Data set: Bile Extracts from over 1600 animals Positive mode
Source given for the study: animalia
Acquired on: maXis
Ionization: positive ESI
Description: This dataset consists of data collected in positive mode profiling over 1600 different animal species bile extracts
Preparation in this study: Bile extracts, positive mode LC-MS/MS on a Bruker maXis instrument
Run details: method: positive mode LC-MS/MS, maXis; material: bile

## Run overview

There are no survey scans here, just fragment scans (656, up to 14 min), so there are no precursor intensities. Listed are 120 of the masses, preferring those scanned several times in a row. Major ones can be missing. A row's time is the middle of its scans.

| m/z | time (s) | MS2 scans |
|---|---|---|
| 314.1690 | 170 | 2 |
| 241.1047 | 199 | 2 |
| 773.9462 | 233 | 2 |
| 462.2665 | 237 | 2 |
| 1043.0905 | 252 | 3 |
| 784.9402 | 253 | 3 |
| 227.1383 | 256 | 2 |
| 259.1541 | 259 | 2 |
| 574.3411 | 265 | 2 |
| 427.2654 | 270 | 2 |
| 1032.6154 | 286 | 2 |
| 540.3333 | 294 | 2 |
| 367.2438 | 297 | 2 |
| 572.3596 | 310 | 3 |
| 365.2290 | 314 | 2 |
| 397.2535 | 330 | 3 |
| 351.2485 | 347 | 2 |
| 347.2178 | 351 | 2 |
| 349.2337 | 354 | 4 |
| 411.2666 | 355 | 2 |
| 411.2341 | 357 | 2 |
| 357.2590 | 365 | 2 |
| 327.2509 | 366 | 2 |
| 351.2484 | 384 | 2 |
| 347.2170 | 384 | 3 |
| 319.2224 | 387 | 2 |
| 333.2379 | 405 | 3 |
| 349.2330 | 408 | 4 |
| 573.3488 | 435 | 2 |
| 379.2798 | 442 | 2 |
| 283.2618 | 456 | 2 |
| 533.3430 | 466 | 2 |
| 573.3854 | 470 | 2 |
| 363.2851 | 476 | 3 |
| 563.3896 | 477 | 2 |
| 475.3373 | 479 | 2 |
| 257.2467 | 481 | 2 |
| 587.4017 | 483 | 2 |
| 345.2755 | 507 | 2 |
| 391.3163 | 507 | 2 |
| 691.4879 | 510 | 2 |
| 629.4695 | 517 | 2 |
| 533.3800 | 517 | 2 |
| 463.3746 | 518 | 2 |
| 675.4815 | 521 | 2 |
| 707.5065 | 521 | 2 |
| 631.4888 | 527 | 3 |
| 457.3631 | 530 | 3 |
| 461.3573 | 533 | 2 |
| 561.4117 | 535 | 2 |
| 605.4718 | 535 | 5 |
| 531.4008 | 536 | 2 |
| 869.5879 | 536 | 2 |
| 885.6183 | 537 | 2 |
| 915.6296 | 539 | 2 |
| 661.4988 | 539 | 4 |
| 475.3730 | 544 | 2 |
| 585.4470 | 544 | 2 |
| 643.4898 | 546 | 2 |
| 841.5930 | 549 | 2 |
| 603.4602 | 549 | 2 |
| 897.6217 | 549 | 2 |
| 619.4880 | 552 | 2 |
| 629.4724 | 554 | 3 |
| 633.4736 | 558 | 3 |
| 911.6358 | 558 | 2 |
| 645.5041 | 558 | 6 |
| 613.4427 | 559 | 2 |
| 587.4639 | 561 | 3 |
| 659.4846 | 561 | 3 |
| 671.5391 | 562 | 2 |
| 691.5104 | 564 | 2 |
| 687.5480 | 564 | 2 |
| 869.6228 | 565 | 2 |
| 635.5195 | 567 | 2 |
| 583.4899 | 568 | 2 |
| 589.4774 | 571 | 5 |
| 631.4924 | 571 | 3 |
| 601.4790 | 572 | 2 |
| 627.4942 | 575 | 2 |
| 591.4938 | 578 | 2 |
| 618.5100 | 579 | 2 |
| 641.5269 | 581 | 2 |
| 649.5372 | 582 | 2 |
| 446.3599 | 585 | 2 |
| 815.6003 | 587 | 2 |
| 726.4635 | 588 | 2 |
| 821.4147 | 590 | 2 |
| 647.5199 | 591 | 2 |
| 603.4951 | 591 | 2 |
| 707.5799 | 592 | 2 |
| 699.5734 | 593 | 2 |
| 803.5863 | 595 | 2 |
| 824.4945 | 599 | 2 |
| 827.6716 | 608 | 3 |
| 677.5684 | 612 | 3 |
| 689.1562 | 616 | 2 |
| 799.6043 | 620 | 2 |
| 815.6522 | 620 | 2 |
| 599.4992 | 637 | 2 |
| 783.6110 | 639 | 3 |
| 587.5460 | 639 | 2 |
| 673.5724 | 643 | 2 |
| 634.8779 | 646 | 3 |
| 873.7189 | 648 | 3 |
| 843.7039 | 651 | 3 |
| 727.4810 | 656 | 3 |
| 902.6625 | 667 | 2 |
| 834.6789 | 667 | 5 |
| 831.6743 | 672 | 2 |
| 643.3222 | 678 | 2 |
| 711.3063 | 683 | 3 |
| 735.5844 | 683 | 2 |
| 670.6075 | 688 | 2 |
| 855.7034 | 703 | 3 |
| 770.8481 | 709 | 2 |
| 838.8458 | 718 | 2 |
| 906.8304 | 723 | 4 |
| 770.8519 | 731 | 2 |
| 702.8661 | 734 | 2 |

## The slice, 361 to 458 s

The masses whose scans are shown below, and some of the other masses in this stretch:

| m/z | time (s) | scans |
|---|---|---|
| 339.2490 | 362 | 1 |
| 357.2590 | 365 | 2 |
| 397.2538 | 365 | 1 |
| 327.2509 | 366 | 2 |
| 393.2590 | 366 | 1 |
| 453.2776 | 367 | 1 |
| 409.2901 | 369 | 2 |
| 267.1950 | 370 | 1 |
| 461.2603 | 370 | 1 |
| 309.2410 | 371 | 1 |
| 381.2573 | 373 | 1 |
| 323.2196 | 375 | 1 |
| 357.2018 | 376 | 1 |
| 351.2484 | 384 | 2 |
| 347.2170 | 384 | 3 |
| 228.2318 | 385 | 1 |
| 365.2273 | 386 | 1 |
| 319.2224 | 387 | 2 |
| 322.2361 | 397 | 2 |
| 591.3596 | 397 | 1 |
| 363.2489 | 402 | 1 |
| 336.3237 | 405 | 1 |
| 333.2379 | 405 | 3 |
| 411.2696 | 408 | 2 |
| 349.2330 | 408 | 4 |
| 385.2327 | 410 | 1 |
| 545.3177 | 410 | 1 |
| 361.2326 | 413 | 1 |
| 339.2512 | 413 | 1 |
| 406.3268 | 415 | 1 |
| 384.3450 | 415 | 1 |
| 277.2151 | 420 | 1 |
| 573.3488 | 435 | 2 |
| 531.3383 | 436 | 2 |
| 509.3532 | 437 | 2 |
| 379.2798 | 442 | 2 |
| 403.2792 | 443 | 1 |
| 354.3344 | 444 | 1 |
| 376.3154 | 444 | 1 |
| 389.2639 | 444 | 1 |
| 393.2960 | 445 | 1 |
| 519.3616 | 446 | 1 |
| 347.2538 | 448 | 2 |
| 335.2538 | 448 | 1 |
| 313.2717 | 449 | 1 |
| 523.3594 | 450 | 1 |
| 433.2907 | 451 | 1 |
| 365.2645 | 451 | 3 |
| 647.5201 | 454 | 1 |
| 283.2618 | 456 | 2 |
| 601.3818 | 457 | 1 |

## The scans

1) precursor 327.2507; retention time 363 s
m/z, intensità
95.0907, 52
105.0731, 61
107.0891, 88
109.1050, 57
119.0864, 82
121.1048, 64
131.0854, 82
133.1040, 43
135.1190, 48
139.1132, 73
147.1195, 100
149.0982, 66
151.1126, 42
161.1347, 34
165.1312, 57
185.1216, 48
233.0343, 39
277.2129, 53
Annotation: Low-mass fragments fit 139.1132 C9H15O+. No formula scored well. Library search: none.

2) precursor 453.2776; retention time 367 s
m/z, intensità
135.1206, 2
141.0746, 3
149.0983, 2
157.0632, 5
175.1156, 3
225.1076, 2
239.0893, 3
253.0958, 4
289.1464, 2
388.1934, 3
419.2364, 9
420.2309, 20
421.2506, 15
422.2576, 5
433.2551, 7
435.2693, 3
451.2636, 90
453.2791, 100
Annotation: Mass differences fit CH4O to 421.2506. Formula candidates: C24H41N2O4S+, score 0.48. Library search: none.

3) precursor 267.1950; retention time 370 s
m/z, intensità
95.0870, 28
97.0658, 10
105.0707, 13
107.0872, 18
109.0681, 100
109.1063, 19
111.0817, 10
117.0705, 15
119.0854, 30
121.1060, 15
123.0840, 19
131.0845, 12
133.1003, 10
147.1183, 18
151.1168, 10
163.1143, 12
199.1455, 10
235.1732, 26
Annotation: Best ion formula, uncertain: C16H27O3+. Much of the strong signal is not assigned to this ion.

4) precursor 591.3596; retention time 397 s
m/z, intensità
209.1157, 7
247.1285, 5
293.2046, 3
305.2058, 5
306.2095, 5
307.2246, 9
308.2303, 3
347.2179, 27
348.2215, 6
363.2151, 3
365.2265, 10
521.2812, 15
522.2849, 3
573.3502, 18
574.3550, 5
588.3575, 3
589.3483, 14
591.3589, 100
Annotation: Mass differences fit H2O to 573.3502. Formula candidates: C32H51N2O8+, score 0.18. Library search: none.

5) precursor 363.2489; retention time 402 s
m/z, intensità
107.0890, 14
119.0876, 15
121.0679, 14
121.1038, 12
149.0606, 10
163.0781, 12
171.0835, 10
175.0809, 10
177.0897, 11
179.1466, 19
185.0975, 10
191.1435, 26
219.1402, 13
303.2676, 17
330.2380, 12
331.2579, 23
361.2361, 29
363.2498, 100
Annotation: No formula scored well. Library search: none.

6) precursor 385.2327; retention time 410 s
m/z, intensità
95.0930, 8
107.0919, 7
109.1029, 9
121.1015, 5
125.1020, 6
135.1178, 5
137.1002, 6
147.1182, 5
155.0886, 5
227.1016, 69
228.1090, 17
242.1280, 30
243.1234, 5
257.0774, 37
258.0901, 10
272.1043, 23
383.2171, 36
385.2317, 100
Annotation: Low-mass fragments fit 135.1178 C10H15+, 121.1015 C9H13+. No formula scored well. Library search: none.

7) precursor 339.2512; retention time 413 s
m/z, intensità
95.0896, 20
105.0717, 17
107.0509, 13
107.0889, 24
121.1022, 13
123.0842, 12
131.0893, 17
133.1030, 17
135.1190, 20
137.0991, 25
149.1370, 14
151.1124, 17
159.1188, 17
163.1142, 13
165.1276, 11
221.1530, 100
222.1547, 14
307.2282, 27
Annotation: Best ion formula, uncertain: C20H35O4+. Much of the strong signal is not assigned to this ion.

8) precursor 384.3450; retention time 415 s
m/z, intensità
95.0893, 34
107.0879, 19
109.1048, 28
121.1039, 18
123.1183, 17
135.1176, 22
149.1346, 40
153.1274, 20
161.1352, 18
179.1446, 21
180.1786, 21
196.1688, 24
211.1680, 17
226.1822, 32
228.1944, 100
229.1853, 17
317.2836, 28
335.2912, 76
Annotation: Best ion formula, uncertain: C23H46NO3+.
Assigned peaks:
- 335.2912: C22H39O2+
- 317.2836: C22H37O+
- 228.1944: C13H26NO2+
- 226.1822: C13H24NO2+
- 211.1680: C13H23O2+
- 196.1688: C12H22NO+
- 179.1446: C12H19O+
- 153.1274: C10H17O+
- 135.1176: C10H15+
- 123.1183: C9H15+

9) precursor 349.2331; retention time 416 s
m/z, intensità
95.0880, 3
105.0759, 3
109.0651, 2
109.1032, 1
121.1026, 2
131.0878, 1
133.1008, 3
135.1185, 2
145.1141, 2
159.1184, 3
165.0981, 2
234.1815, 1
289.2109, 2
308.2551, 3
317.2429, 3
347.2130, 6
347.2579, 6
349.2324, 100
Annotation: Mass differences fit C2H4O2 to 289.2109. Low-mass fragments fit 121.1026 C9H13+. No formula scored well. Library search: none.

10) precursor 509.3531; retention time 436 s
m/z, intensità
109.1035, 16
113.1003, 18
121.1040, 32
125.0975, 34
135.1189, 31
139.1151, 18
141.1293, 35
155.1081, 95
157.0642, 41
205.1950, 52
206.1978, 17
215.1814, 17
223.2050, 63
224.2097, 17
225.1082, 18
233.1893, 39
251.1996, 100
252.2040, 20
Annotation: Low-mass fragments fit 155.1081 C9H15O2+, 125.0975 C8H13O+. No formula scored well. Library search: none.

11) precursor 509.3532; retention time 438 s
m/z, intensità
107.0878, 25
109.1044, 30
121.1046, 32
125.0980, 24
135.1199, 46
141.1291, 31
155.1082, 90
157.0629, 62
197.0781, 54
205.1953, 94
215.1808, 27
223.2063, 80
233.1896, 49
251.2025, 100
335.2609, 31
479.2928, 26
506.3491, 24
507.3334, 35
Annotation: Low-mass fragments fit 155.1082 C9H15O2+. No formula scored well. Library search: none.

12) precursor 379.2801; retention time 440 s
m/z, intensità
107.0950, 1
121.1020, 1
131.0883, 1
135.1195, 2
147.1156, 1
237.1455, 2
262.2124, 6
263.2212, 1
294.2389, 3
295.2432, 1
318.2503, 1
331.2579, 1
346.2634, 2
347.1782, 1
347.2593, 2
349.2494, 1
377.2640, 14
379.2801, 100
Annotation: Best ion formula, uncertain: C21H40NaO4+. This ion alone may not settle the call.

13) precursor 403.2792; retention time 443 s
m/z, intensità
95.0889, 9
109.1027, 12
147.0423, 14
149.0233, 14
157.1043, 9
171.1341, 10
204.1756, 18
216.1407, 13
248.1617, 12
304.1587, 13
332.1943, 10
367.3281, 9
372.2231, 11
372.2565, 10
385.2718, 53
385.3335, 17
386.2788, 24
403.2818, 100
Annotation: Mass differences fit H2O to 385.2718. Low-mass fragments fit 109.1027 C8H13+. Formula candidates: C20H39N2O6+, score 0.48. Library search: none.

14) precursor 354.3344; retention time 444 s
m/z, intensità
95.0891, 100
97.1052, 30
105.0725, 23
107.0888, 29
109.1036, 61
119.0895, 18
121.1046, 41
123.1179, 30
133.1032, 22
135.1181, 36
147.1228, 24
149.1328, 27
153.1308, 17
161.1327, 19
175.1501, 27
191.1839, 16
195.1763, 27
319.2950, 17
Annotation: Mass differences fit H2O + NH3 to 319.2950. Low-mass fragments fit 149.1328 C11H17+, 135.1181 C10H15+, 123.1179 C9H15+. No formula scored well. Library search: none.

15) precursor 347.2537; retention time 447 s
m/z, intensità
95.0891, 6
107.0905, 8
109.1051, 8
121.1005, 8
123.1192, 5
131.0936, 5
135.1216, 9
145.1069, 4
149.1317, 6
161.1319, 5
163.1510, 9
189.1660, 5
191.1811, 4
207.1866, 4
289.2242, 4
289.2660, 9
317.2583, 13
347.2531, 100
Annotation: Best ion formula, uncertain: C20H36NaO3+. This ion alone may not settle the call.

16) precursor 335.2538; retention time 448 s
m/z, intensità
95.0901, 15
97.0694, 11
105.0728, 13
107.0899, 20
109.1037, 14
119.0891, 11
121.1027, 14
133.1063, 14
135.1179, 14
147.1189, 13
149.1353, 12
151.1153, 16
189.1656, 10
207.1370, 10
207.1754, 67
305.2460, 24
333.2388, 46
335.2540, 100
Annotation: Mass differences fit CH2O to 305.2460. Low-mass fragments fit 135.1179 C10H15+, 121.1027 C9H13+. Formula candidates: C21H35O3+, score 0.13. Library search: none.

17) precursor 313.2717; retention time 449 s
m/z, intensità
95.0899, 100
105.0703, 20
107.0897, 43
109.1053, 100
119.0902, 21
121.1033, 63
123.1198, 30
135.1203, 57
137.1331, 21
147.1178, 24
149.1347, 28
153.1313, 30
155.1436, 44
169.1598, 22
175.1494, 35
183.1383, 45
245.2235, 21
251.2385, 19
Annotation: Low-mass fragments fit 137.1331 C10H17+. No formula scored well. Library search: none.

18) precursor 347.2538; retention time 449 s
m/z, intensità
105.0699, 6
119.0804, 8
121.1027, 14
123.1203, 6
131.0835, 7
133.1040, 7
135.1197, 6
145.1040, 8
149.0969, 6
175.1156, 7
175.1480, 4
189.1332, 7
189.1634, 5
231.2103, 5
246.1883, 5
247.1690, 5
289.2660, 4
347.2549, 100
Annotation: Best ion formula, uncertain: C20H36NaO3+. This ion alone may not settle the call.

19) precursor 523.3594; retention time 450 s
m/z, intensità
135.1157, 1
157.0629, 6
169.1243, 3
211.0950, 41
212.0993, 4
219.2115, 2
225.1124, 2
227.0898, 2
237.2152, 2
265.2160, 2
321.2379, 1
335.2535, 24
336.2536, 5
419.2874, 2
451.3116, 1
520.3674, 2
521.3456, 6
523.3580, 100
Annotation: Best ion formula, uncertain: C28H52NaO7+.
Assigned peaks:
- 523.3580: precursor
- 225.1124: C12H17O4+
- 219.2115: C16H27+

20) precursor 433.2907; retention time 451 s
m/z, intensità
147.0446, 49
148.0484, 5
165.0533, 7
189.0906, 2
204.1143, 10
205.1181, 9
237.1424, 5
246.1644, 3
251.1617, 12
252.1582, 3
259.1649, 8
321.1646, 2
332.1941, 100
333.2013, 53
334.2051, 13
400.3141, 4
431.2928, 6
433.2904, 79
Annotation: Best ion formula, uncertain: C24H42NaO5+. May be an in-source fragment.
Assigned peaks:
- 433.2904: precursor
- 333.2013: C18H30NaO4+
- 259.1649: C15H24NaO2+
- 205.1181: C11H18NaO2+
- 147.0446: C9H7O2+

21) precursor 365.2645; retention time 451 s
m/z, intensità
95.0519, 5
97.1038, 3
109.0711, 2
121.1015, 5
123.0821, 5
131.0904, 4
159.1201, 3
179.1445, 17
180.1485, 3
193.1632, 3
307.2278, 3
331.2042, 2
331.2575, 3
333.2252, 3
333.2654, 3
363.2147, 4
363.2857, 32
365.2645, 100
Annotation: Low-mass fragments fit 123.0821 C8H11O+, 121.1015 C9H13+. No formula scored well. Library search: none.

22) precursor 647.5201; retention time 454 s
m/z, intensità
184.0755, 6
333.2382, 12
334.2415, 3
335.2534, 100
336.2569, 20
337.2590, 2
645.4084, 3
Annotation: Ion formula C38H72NaO6+; adduct and structure open.
Assigned peaks:
- 335.2534: C19H36NaO3+

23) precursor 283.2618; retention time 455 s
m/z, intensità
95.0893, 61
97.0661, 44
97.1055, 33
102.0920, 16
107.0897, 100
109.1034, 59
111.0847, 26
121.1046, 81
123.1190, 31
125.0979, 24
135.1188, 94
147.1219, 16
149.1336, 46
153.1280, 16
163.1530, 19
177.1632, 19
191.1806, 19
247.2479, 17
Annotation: Best ion formula, uncertain: C18H35O2+. A better scan would help confirm this. Much of the strong signal is not assigned to this ion.

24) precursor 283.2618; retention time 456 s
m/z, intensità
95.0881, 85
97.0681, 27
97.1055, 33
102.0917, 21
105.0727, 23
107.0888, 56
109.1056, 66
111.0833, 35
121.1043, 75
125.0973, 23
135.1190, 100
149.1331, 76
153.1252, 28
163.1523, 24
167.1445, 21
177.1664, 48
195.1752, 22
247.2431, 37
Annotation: Ion formula C18H35O2+; adduct and structure open. Much of the strong signal is not assigned to this ion.

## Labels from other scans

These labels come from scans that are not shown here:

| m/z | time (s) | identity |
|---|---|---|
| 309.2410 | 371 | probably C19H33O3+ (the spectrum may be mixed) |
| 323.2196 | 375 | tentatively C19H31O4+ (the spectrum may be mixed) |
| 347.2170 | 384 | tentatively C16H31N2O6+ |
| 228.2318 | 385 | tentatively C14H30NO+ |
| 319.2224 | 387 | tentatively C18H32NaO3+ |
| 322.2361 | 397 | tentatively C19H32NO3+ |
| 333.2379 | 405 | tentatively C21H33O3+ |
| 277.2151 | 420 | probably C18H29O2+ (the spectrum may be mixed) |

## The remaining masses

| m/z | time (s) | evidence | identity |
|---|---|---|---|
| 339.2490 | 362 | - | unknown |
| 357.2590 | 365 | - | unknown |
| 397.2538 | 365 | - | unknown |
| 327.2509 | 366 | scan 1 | unknown |
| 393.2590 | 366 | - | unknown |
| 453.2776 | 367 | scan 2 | unknown |
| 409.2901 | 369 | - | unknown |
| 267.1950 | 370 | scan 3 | tentatively C16H27O3+ (the spectrum may be mixed) |
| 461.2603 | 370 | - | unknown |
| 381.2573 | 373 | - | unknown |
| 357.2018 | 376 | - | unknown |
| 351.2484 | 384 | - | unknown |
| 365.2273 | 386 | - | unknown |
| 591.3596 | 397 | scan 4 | unknown |
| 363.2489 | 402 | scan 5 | unknown |
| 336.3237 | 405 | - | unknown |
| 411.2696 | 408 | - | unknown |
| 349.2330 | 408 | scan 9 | unknown |
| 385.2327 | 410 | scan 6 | unknown |
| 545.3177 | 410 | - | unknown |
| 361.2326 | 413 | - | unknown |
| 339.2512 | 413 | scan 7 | tentatively C20H35O4+ (the spectrum may be mixed) |
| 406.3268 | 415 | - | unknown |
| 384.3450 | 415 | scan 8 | tentatively C23H46NO3+ |
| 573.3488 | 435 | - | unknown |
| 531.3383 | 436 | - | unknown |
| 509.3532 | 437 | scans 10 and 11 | unknown |
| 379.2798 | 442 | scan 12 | tentatively C21H40NaO4+ |
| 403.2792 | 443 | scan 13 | unknown |
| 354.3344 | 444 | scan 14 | unknown |
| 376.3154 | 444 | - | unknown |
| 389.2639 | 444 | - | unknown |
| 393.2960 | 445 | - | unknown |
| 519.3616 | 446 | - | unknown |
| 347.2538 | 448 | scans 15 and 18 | tentatively C20H36NaO3+ |
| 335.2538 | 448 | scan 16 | unknown |
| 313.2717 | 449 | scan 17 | unknown |
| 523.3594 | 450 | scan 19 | tentatively C28H52NaO7+ |
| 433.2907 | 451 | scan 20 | tentatively C24H42NaO5+ |
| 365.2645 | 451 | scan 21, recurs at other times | unknown (perhaps background, or a peak's tail) |
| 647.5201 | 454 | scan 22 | C38H72NaO6+ |
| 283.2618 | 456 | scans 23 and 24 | tentatively C18H35O2+ (the spectrum may be mixed) |
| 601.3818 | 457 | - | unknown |